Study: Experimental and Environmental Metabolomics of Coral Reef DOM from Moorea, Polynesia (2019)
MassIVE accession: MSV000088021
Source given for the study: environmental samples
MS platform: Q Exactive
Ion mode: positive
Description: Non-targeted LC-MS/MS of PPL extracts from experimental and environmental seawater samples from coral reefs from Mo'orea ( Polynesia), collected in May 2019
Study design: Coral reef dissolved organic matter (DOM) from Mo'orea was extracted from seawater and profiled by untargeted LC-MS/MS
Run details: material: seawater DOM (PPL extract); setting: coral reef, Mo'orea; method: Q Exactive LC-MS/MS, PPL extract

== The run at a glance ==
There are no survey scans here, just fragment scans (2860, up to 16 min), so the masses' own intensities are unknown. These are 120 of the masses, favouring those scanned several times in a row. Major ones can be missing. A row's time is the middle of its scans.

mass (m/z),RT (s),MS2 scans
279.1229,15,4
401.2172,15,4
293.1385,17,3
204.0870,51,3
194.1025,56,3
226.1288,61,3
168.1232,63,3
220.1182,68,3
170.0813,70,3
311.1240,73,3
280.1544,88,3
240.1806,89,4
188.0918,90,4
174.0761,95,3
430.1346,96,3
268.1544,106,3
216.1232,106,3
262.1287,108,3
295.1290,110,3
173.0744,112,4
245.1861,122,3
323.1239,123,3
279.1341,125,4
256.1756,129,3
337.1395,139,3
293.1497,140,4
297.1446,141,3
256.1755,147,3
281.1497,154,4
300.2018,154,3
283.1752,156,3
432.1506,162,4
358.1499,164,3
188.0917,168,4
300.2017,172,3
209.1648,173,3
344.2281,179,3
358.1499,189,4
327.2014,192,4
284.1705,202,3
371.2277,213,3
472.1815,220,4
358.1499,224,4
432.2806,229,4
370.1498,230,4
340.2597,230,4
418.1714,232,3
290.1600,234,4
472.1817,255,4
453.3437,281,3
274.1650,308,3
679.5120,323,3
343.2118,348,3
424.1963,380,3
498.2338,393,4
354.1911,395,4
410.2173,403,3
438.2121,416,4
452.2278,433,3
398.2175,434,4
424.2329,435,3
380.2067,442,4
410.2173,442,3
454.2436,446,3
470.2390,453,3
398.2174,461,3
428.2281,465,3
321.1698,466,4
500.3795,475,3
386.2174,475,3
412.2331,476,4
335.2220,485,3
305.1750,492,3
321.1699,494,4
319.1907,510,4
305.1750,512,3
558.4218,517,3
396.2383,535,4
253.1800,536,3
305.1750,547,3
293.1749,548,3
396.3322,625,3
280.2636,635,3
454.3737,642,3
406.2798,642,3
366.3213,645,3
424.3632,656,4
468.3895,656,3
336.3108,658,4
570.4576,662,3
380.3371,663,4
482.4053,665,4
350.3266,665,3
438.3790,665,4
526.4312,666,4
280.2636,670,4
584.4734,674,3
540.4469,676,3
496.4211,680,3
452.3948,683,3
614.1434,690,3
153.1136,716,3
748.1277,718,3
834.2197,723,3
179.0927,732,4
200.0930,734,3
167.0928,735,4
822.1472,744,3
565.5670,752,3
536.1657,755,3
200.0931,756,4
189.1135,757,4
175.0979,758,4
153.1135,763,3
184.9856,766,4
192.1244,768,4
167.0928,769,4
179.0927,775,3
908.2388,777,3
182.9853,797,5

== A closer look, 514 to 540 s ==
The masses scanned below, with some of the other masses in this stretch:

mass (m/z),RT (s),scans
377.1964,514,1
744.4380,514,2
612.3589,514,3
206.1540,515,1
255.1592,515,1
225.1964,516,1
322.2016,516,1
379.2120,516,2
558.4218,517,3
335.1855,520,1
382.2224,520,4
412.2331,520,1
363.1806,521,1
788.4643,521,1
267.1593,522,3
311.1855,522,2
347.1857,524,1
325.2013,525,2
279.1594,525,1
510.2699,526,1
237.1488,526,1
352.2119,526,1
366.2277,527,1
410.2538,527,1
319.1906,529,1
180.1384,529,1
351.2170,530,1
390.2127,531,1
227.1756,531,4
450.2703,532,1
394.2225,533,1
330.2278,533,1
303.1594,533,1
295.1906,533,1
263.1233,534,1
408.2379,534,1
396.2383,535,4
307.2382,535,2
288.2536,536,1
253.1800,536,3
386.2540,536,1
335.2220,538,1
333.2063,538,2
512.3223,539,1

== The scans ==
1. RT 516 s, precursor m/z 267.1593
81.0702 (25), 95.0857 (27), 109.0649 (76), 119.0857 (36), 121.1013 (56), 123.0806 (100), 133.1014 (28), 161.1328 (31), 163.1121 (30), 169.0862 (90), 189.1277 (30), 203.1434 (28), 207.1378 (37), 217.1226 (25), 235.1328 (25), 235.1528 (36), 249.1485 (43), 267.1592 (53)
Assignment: The ion is C15H23O4+.
Peaks: 81.0702 C6H9+; 95.0857 C7H11+; 109.0649 C7H9O+; 119.0857 C9H11+; 121.1013 C9H13+; 123.0806 C8H11O+; 133.1014 C10H13+; 161.1328 C12H17+; 163.1121 C11H15O+; 169.0862 C9H13O3+; 189.1277 C13H17O+; 203.1434 C14H19O+; 207.1378 C13H19O2+; 217.1226 C14H17O2+; 235.1328 C14H19O3+; 249.1485 C15H21O3+; 267.1592 C15H23O4+ (precursor)

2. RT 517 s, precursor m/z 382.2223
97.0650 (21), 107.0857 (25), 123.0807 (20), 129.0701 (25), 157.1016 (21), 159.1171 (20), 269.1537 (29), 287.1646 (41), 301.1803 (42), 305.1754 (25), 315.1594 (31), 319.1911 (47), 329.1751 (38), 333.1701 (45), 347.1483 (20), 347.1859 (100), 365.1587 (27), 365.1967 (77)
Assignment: Likely formula C20H28O6 ([M+NH4]+, ion C20H32NO6+).
Peaks: 97.0650 C6H9O+; 107.0857 C8H11+; 123.0807 C8H11O+; 129.0701 C10H9+; 157.1016 C12H13+; 159.1171 C12H15+; 269.1537 C18H21O2+; 287.1646 C18H23O3+; 301.1803 C19H25O3+; 305.1754 C18H25O4+; 315.1594 C19H23O4+; 319.1911 C19H27O4+; 329.1751 C20H25O4+; 333.1701 C19H25O5+; 347.1859 C20H27O5+; 365.1967 C20H29O6+

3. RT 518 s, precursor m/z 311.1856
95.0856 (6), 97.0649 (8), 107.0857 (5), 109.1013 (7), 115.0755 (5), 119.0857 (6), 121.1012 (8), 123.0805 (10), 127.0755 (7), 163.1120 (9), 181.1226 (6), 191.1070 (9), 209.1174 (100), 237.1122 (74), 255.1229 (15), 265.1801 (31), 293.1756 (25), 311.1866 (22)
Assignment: The ion is C17H27O5+.
Peaks: 95.0856 C7H11+; 97.0649 C6H9O+; 107.0857 C8H11+; 109.1013 C8H13+; 115.0755 C6H11O2+; 119.0857 C9H11+; 121.1012 C9H13+; 123.0805 C8H11O+; 127.0755 C7H11O2+; 163.1120 C11H15O+; 181.1226 C11H17O2+; 191.1070 C12H15O2+; 209.1174 C12H17O3+; 237.1122 C13H17O4+; 255.1229 C13H19O5+; 265.1801 C16H25O3+; 293.1756 C17H25O4+; 311.1866 C17H27O5+ (precursor)

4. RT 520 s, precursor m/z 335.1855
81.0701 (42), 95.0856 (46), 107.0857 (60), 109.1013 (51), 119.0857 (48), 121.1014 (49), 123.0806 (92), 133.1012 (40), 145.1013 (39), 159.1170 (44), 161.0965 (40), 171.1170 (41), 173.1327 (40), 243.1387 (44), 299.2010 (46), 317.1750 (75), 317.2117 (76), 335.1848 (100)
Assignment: The ion is C19H27O5+.
Peaks: 81.0701 C6H9+; 95.0856 C7H11+; 107.0857 C8H11+; 109.1013 C8H13+; 119.0857 C9H11+; 121.1014 C9H13+; 123.0806 C8H11O+; 133.1012 C10H13+; 145.1013 C11H13+; 159.1170 C12H15+; 161.0965 C11H13O+; 171.1170 C13H15+; 173.1327 C13H17+; 243.1387 C16H19O2+; 317.1750 C19H25O4+; 335.1848 C19H27O5+ (precursor)

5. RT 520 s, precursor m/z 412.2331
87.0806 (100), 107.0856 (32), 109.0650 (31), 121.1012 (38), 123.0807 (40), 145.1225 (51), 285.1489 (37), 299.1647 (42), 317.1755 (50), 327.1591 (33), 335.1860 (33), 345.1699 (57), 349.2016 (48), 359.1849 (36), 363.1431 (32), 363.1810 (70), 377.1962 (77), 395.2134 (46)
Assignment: Likely formula C21H30O7 ([M+NH4]+, ion C21H34NO7+).
Peaks: 87.0806 C5H11O+; 107.0856 C8H11+; 109.0650 C7H9O+; 121.1012 C9H13+; 123.0807 C8H11O+; 145.1225 C8H17O2+; 285.1489 C18H21O3+; 299.1647 C19H23O3+; 317.1755 C19H25O4+; 327.1591 C20H23O4+; 335.1860 C19H27O5+; 345.1699 C20H25O5+; 349.2016 C20H29O5+; 359.1849 C21H27O5+; 363.1810 C20H27O6+; 377.1962 C21H29O6+

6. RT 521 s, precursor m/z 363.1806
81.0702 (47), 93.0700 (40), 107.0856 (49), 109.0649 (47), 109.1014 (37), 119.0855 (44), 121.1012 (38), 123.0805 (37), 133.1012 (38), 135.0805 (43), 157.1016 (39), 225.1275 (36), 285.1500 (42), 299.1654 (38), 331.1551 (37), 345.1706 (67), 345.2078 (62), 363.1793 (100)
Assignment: The ion is C20H27O6+.
Peaks: 81.0702 C6H9+; 93.0700 C7H9+; 107.0856 C8H11+; 109.0649 C7H9O+; 109.1014 C8H13+; 119.0855 C9H11+; 121.1012 C9H13+; 123.0805 C8H11O+; 133.1012 C10H13+; 135.0805 C9H11O+; 157.1016 C12H13+; 225.1275 C16H17O+; 285.1500 C18H21O3+; 299.1654 C19H23O3+; 331.1551 C19H23O5+; 345.1706 C20H25O5+; 363.1793 C20H27O6+ (precursor)

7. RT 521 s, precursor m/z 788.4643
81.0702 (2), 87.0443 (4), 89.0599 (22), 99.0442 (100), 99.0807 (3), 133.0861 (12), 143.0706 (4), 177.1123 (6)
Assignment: Likely formula C36H66O17 ([M+NH4]+, ion C36H70NO17+).
Peaks: 87.0443 C4H7O2+; 89.0599 C4H9O2+; 99.0442 C5H7O2+; 133.0861 C6H13O3+; 143.0706 C7H11O3+; 177.1123 C8H17O4+

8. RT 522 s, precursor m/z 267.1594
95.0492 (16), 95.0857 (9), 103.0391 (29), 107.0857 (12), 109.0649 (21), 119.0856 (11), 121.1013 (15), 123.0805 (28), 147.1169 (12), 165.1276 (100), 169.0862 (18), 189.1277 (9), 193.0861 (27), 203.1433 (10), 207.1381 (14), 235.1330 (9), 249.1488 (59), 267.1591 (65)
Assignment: The ion is C15H23O4+.
Peaks: 95.0492 C6H7O+; 95.0857 C7H11+; 103.0391 C4H7O3+; 107.0857 C8H11+; 109.0649 C7H9O+; 119.0856 C9H11+; 121.1013 C9H13+; 123.0805 C8H11O+; 147.1169 C11H15+; 165.1276 C11H17O+; 169.0862 C9H13O3+; 189.1277 C13H17O+; 193.0861 C11H13O3+; 203.1433 C14H19O+; 207.1381 C13H19O2+; 235.1330 C14H19O3+; 249.1488 C15H21O3+; 267.1591 C15H23O4+ (precursor)

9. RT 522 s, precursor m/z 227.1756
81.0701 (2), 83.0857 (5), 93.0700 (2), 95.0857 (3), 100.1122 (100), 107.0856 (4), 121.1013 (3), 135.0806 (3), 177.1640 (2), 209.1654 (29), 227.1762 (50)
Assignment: The ion is C12H23N2O2+.
Peaks: 83.0857 C6H11+; 100.1122 C6H14N+; 209.1654 C12H21N2O+; 227.1762 C12H23N2O2+ (precursor)

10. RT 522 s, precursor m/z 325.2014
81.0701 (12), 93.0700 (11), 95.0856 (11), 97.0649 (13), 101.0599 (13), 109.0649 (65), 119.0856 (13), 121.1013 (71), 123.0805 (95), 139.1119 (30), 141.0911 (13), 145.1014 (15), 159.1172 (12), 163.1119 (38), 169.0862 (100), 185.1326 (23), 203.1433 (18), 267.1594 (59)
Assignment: The ion is C18H29O5+.
Peaks: 81.0701 C6H9+; 93.0700 C7H9+; 95.0856 C7H11+; 97.0649 C6H9O+; 101.0599 C5H9O2+; 109.0649 C7H9O+; 119.0856 C9H11+; 121.1013 C9H13+; 123.0805 C8H11O+; 139.1119 C9H15O+; 141.0911 C8H13O2+; 145.1014 C11H13+; 159.1172 C12H15+; 163.1119 C11H15O+; 169.0862 C9H13O3+; 203.1433 C14H19O+; 267.1594 C15H23O4+

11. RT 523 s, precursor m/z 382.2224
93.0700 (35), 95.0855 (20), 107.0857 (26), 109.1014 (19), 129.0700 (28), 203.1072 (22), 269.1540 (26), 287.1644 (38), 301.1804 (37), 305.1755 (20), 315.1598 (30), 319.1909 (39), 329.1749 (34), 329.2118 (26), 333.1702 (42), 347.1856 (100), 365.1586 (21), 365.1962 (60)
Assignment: Likely formula C20H28O6 ([M+NH4]+, ion C20H32NO6+).
Peaks: 93.0700 C7H9+; 95.0855 C7H11+; 107.0857 C8H11+; 109.1014 C8H13+; 129.0700 C10H9+; 203.1072 C13H15O2+; 269.1540 C18H21O2+; 287.1644 C18H23O3+; 301.1804 C19H25O3+; 305.1755 C18H25O4+; 315.1598 C19H23O4+; 319.1909 C19H27O4+; 329.1749 C20H25O4+; 333.1702 C19H25O5+; 347.1856 C20H27O5+; 365.1962 C20H29O6+

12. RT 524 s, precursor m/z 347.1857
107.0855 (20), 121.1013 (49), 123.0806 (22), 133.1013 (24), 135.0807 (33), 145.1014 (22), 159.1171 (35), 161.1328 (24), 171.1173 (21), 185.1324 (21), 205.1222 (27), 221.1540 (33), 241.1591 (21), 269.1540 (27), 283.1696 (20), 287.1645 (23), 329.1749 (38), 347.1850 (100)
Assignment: The ion is C20H27O5+.
Peaks: 107.0855 C8H11+; 121.1013 C9H13+; 123.0806 C8H11O+; 133.1013 C10H13+; 135.0807 C9H11O+; 145.1014 C11H13+; 159.1171 C12H15+; 161.1328 C12H17+; 171.1173 C13H15+; 185.1324 C14H17+; 205.1222 C13H17O2+; 221.1540 C14H21O2+; 241.1591 C17H21O+; 269.1540 C18H21O2+; 283.1696 C19H23O2+; 287.1645 C18H23O3+; 329.1749 C20H25O4+; 347.1850 C20H27O5+ (precursor)

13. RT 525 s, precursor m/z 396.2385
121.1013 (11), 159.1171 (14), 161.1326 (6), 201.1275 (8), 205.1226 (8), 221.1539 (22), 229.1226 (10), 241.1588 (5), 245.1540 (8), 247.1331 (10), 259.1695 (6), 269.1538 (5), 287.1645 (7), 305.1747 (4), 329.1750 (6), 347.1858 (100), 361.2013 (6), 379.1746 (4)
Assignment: Likely formula C21H30O6 ([M+NH4]+, ion C21H34NO6+).
Peaks: 121.1013 C9H13+; 159.1171 C12H15+; 161.1326 C12H17+; 201.1275 C14H17O+; 205.1226 C13H17O2+; 221.1539 C14H21O2+; 245.1540 C16H21O2+; 247.1331 C15H19O3+; 259.1695 C17H23O2+; 269.1538 C18H21O2+; 287.1645 C18H23O3+; 305.1747 C18H25O4+; 329.1750 C20H25O4+; 347.1858 C20H27O5+; 361.2013 C21H29O5+

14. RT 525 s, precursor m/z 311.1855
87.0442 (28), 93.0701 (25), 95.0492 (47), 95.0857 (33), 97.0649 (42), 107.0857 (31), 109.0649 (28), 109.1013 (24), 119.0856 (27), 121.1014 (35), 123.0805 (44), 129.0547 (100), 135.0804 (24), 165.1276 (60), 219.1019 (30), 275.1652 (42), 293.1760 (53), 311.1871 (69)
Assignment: The ion is C17H27O5+.
Peaks: 87.0442 C4H7O2+; 93.0701 C7H9+; 95.0492 C6H7O+; 95.0857 C7H11+; 97.0649 C6H9O+; 107.0857 C8H11+; 109.0649 C7H9O+; 109.1013 C8H13+; 119.0856 C9H11+; 121.1014 C9H13+; 123.0805 C8H11O+; 129.0547 C6H9O3+; 135.0804 C9H11O+; 165.1276 C11H17O+; 275.1652 C17H23O3+; 293.1760 C17H25O4+; 311.1871 C17H27O5+ (precursor)

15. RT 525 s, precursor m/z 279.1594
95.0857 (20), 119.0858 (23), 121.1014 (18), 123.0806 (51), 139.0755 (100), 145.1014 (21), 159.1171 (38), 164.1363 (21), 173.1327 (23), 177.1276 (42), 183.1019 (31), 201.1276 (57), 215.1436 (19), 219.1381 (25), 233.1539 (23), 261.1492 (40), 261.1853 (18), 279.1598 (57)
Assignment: The ion is C16H23O4+.
Peaks: 95.0857 C7H11+; 119.0858 C9H11+; 121.1014 C9H13+; 123.0806 C8H11O+; 139.0755 C8H11O2+; 145.1014 C11H13+; 159.1171 C12H15+; 173.1327 C13H17+; 177.1276 C12H17O+; 183.1019 C10H15O3+; 201.1276 C14H17O+; 215.1436 C15H19O+; 219.1381 C14H19O2+; 233.1539 C15H21O2+; 261.1492 C16H21O3+; 279.1598 C16H23O4+ (precursor)

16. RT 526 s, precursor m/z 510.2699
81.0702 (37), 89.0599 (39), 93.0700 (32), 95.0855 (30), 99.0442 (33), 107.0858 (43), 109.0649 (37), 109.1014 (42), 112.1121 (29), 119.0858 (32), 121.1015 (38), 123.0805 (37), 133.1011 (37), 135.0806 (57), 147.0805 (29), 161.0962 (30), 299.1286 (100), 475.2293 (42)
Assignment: Tentative formulas, best first: C26H40NO9+ 0.66. If C26H40NO9+: assigned ions: 161.0962 C11H13O+, 147.0805 C10H11O+, 135.0806 C9H11O+, 133.1011 C10H13+, 123.0805 C8H11O+, 121.1015 C9H13+, 119.0858 C9H11+, 109.1014 C8H13+, 109.0649 C7H9O+, 107.0858 C8H11+, 99.0442 C5H7O2+, 95.0855 C7H11+, 93.0700 C7H9+, 89.0599 C4H9O2+, 81.0702 C6H9+.

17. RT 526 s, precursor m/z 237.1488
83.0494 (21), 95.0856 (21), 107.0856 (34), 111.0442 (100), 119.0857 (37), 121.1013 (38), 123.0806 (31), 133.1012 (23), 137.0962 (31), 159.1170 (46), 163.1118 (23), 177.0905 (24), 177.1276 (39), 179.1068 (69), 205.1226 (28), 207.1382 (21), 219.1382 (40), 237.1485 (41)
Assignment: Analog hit: Walleminone | C=C1CC(O)C(O)C(C)C(=O)CC2C1CC2(C)C | [M+H-H2O]+ | delta +1.9793 | +O -CH2. Ion formula C14H21O3+. Treat the relationship as a lead only.
Peaks: 83.0494 C5H7O+; 95.0856 C7H11+; 107.0856 C8H11+; 111.0442 C6H7O2+; 119.0857 C9H11+; 121.1013 C9H13+; 123.0806 C8H11O+; 133.1012 C10H13+; 137.0962 C9H13O+; 159.1170 C12H15+; 163.1118 C11H15O+; 177.0905 C11H13O2+; 177.1276 C12H17O+; 179.1068 C11H15O2+; 219.1382 C14H19O2+; 237.1485 C14H21O3+ (precursor)

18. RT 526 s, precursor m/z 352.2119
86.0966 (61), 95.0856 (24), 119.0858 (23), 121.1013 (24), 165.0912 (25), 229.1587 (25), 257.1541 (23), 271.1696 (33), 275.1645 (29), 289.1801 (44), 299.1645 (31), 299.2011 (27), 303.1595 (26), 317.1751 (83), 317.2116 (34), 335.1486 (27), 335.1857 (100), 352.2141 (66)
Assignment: The ion is C19H30NO5+.
Peaks: 95.0856 C7H11+; 119.0858 C9H11+; 121.1013 C9H13+; 165.0912 C10H13O2+; 229.1587 C16H21O+; 257.1541 C17H21O2+; 271.1696 C18H23O2+; 275.1645 C17H23O3+; 289.1801 C18H25O3+; 299.1645 C19H23O3+; 303.1595 C18H23O4+; 317.1751 C19H25O4+; 335.1857 C19H27O5+; 352.2141 C19H30NO5+ (precursor)

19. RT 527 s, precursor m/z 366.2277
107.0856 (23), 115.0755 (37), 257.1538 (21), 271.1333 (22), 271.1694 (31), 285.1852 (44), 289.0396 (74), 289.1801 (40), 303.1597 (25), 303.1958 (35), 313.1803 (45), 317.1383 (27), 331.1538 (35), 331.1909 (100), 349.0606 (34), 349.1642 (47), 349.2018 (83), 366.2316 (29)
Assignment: Likely formula C20H28O5 ([M+NH4]+, ion C20H32NO5+).
Peaks: 107.0856 C8H11+; 115.0755 C6H11O2+; 257.1538 C17H21O2+; 271.1333 C17H19O3+; 271.1694 C18H23O2+; 285.1852 C19H25O2+; 289.1801 C18H25O3+; 303.1597 C18H23O4+; 303.1958 C19H27O3+; 313.1803 C20H25O3+; 331.1909 C20H27O4+; 349.2018 C20H29O5+; 366.2316 C20H32NO5+ (precursor)

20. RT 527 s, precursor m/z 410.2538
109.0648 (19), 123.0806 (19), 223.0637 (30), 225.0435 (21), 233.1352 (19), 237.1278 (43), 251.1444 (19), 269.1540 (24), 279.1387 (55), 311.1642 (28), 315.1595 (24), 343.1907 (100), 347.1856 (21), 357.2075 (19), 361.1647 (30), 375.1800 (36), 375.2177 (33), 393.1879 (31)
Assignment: Likely formula C22H32O6 ([M+NH4]+, ion C22H36NO6+).
Peaks: 109.0648 C7H9O+; 123.0806 C8H11O+; 279.1387 C19H19O2+; 311.1642 C20H23O3+; 315.1595 C19H23O4+; 343.1907 C21H27O4+; 347.1856 C20H27O5+; 357.2075 C22H29O4+; 375.2177 C22H31O5+

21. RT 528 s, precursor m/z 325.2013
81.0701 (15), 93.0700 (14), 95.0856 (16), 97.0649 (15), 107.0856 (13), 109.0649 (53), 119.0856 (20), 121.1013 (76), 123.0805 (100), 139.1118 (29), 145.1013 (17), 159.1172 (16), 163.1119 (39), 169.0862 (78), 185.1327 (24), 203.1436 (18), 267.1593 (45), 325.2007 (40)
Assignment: The ion is C18H29O5+.
Peaks: 81.0701 C6H9+; 93.0700 C7H9+; 95.0856 C7H11+; 97.0649 C6H9O+; 107.0856 C8H11+; 109.0649 C7H9O+; 119.0856 C9H11+; 121.1013 C9H13+; 123.0805 C8H11O+; 139.1118 C9H15O+; 145.1013 C11H13+; 159.1172 C12H15+; 163.1119 C11H15O+; 169.0862 C9H13O3+; 203.1436 C14H19O+; 267.1593 C15H23O4+; 325.2007 C18H29O5+ (precursor)

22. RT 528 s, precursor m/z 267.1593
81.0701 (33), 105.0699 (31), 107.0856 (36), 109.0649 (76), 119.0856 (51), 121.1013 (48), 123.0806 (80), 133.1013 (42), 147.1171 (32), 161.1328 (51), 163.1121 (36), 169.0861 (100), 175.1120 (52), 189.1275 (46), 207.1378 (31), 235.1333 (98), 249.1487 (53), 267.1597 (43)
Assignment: The ion is C15H23O4+.
Peaks: 81.0701 C6H9+; 105.0699 C8H9+; 107.0856 C8H11+; 109.0649 C7H9O+; 119.0856 C9H11+; 121.1013 C9H13+; 123.0806 C8H11O+; 133.1013 C10H13+; 147.1171 C11H15+; 161.1328 C12H17+; 163.1121 C11H15O+; 169.0861 C9H13O3+; 175.1120 C12H15O+; 189.1275 C13H17O+; 207.1378 C13H19O2+; 235.1333 C14H19O3+; 249.1487 C15H21O3+; 267.1597 C15H23O4+ (precursor)

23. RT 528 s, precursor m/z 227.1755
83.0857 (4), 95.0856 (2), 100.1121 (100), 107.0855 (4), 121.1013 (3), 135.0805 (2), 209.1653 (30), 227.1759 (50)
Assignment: The ion is C12H23N2O2+.
Peaks: 83.0857 C6H11+; 100.1121 C6H14N+; 209.1653 C12H21N2O+; 227.1759 C12H23N2O2+ (precursor)

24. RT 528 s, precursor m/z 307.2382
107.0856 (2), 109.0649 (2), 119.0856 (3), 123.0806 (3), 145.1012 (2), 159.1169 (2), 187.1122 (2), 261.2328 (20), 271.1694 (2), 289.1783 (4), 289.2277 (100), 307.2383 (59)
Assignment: Likely formula C18H30N2O2 ([M+H]+, ion C18H31N2O2+).
Peaks: 261.2328 C17H29N2+; 289.2277 C18H29N2O+; 307.2383 C18H31N2O2+ (precursor)

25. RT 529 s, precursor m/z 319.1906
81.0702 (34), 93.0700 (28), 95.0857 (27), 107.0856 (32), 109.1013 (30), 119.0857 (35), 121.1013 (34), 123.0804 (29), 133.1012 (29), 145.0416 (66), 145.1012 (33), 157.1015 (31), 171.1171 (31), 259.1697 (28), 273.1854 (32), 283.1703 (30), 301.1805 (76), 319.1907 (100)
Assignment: The ion is C19H27O4+.
Peaks: 81.0702 C6H9+; 93.0700 C7H9+; 95.0857 C7H11+; 107.0856 C8H11+; 109.1013 C8H13+; 119.0857 C9H11+; 121.1013 C9H13+; 123.0804 C8H11O+; 133.1012 C10H13+; 145.1012 C11H13+; 157.1015 C12H13+; 171.1171 C13H15+; 259.1697 C17H23O2+; 273.1854 C18H25O2+; 283.1703 C19H23O2+; 301.1805 C19H25O3+; 319.1907 C19H27O4+ (precursor)

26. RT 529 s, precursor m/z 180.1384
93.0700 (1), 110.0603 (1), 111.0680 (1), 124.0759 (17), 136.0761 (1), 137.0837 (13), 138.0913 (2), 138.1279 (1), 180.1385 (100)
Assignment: The ion is C11H18NO+.
Peaks: 110.0603 C6H8NO+; 124.0759 C7H10NO+; 137.0837 C8H11NO+•; 138.0913 C8H12NO+; 180.1385 C11H18NO+ (precursor)

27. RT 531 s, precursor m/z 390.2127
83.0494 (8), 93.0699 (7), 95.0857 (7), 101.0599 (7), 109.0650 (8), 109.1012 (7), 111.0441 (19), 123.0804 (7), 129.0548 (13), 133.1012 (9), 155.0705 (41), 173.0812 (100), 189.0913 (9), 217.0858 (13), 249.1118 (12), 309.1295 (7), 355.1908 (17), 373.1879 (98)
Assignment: Likely formula C18H28O8 ([M+NH4]+, ion C18H32NO8+).
Peaks: 83.0494 C5H7O+; 93.0699 C7H9+; 95.0857 C7H11+; 101.0599 C5H9O2+; 109.0650 C7H9O+; 109.1012 C8H13+; 111.0441 C6H7O2+; 123.0804 C8H11O+; 129.0548 C6H9O3+; 133.1012 C10H13+; 155.0705 C8H11O3+; 173.0812 C8H13O4+; 189.0913 C12H13O2+

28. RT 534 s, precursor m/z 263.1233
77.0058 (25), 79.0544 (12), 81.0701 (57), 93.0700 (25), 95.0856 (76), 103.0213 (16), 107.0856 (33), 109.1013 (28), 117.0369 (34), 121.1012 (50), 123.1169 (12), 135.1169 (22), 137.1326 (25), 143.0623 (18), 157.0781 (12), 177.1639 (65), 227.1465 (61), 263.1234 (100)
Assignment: Ion formula probably C13H24ClOS+.
Peaks: 77.0058 C2H5OS+; 79.0544 C6H7+; 81.0701 C6H9+; 93.0700 C7H9+; 95.0856 C7H11+; 103.0213 C4H7OS+; 107.0856 C8H11+; 109.1013 C8H13+; 117.0369 C5H9OS+; 121.1012 C9H13+; 123.1169 C9H15+; 135.1169 C10H15+; 137.1326 C10H17+; 143.0623 C8H12Cl+; 157.0781 C9H14Cl+; 177.1639 C13H21+; 227.1465 C13H23OS+; 263.1234 C13H24ClOS+ (precursor)

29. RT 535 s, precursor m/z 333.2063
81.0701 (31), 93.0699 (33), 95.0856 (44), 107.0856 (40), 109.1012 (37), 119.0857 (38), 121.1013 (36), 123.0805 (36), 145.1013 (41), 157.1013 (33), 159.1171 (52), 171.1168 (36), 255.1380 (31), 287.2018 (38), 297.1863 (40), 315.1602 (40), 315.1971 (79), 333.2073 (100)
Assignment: The ion is C20H29O4+.
Peaks: 81.0701 C6H9+; 93.0699 C7H9+; 95.0856 C7H11+; 107.0856 C8H11+; 109.1012 C8H13+; 119.0857 C9H11+; 121.1013 C9H13+; 123.0805 C8H11O+; 145.1013 C11H13+; 157.1013 C12H13+; 159.1171 C12H15+; 171.1168 C13H15+; 255.1380 C17H19O2+; 287.2018 C19H27O2+; 297.1863 C20H25O2+; 333.2073 C20H29O4+ (precursor)

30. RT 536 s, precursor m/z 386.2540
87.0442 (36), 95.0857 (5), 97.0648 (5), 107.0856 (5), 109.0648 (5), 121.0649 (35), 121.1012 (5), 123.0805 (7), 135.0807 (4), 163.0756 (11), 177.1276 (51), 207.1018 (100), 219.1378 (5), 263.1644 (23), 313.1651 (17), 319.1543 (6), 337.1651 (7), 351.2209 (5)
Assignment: [M+NH4]+ of C20H32O6, probably Cc1cc(CCC(=O)OCCOCCOCCO)cc(C(C)(C)C)c1O. Likely class: Benzene and substituted derivatives.
Peaks: 87.0442 C4H7O2+; 95.0857 C7H11+; 97.0648 C6H9O+; 107.0856 C8H11+; 109.0648 C7H9O+; 121.0649 C8H9O+; 121.1012 C9H13+; 123.0805 C8H11O+; 135.0807 C9H11O+; 163.0756 C10H11O2+; 177.1276 C12H17O+ from *Cc1cc(C)c(O)c(C(C)(C)C)c1; 207.1018 C12H15O3+; 313.1651 C16H25O6+ from *c1cc(CCC(=O)OCCOCCOCCO)cc(C)c1O
Possible structures for C20H32O6 [M+NH4]+ (probability): Cc1cc(CCC(=O)OCCOCCOCCO)cc(C(C)(C)C)c1O 0.77; other 0.23

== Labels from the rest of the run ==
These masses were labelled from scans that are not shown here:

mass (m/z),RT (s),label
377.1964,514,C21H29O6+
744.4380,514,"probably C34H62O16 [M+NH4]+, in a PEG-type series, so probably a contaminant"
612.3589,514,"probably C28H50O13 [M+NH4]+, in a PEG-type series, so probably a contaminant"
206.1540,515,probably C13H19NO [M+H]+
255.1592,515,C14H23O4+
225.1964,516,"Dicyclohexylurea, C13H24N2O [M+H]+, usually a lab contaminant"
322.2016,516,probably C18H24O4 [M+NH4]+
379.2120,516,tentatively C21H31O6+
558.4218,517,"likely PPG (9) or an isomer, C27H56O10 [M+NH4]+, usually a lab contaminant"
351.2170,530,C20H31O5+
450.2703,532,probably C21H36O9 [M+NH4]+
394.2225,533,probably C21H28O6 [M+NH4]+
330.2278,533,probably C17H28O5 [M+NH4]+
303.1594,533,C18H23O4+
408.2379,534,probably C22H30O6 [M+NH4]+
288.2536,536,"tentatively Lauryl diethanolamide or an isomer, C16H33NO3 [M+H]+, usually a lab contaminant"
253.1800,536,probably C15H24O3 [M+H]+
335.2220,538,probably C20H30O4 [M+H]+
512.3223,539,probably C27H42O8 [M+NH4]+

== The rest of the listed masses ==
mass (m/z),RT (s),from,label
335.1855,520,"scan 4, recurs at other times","C19H27O5+ (perhaps background, or a peak's tail)"
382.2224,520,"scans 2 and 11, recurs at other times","probably C20H28O6 [M+NH4]+ (perhaps background, or a peak's tail)"
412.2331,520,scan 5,probably C21H30O7 [M+NH4]+
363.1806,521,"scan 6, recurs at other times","C20H27O6+ (perhaps background, or a peak's tail)"
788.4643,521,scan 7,"probably C36H66O17 [M+NH4]+, in a PEG-type series, so probably a contaminant"
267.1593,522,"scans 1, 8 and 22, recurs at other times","C15H23O4+ (perhaps background, or a peak's tail)"
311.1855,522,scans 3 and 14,C17H27O5+
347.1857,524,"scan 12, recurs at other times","C20H27O5+ (perhaps background, or a peak's tail)"
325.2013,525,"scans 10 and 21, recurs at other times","C18H29O5+ (perhaps background, or a peak's tail)"
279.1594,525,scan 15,C16H23O4+
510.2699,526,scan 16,unknown
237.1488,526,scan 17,C14H21O3+
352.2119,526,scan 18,C19H30NO5+
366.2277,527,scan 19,probably C20H28O5 [M+NH4]+
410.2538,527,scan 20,probably C22H32O6 [M+NH4]+
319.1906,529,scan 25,C19H27O4+
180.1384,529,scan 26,C11H18NO+
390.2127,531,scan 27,probably C18H28O8 [M+NH4]+
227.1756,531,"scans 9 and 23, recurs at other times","C12H23N2O2+ (perhaps background, or a peak's tail)"
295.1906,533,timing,probably [M+H-H2O]+ of the molecule that gives 330.2278 (C17H28O5)
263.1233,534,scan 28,tentatively C13H24ClOS+
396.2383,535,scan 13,probably C21H30O6 [M+NH4]+
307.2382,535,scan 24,probably C18H30N2O2 [M+H]+
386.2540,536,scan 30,"likely Cc1cc(CCC(=O)OCCOCCOCCO)cc(C(C)(C)C)c1O, C20H32O6 [M+NH4]+, usually a lab contaminant"
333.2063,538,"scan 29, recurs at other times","C20H29O4+ (perhaps background, or a peak's tail)"

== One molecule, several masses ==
- At 533 s, 2 masses probably come from one molecule, C17H28O5: 330.2278 [M+NH4]+ and 295.1906 [M+H-H2O]+.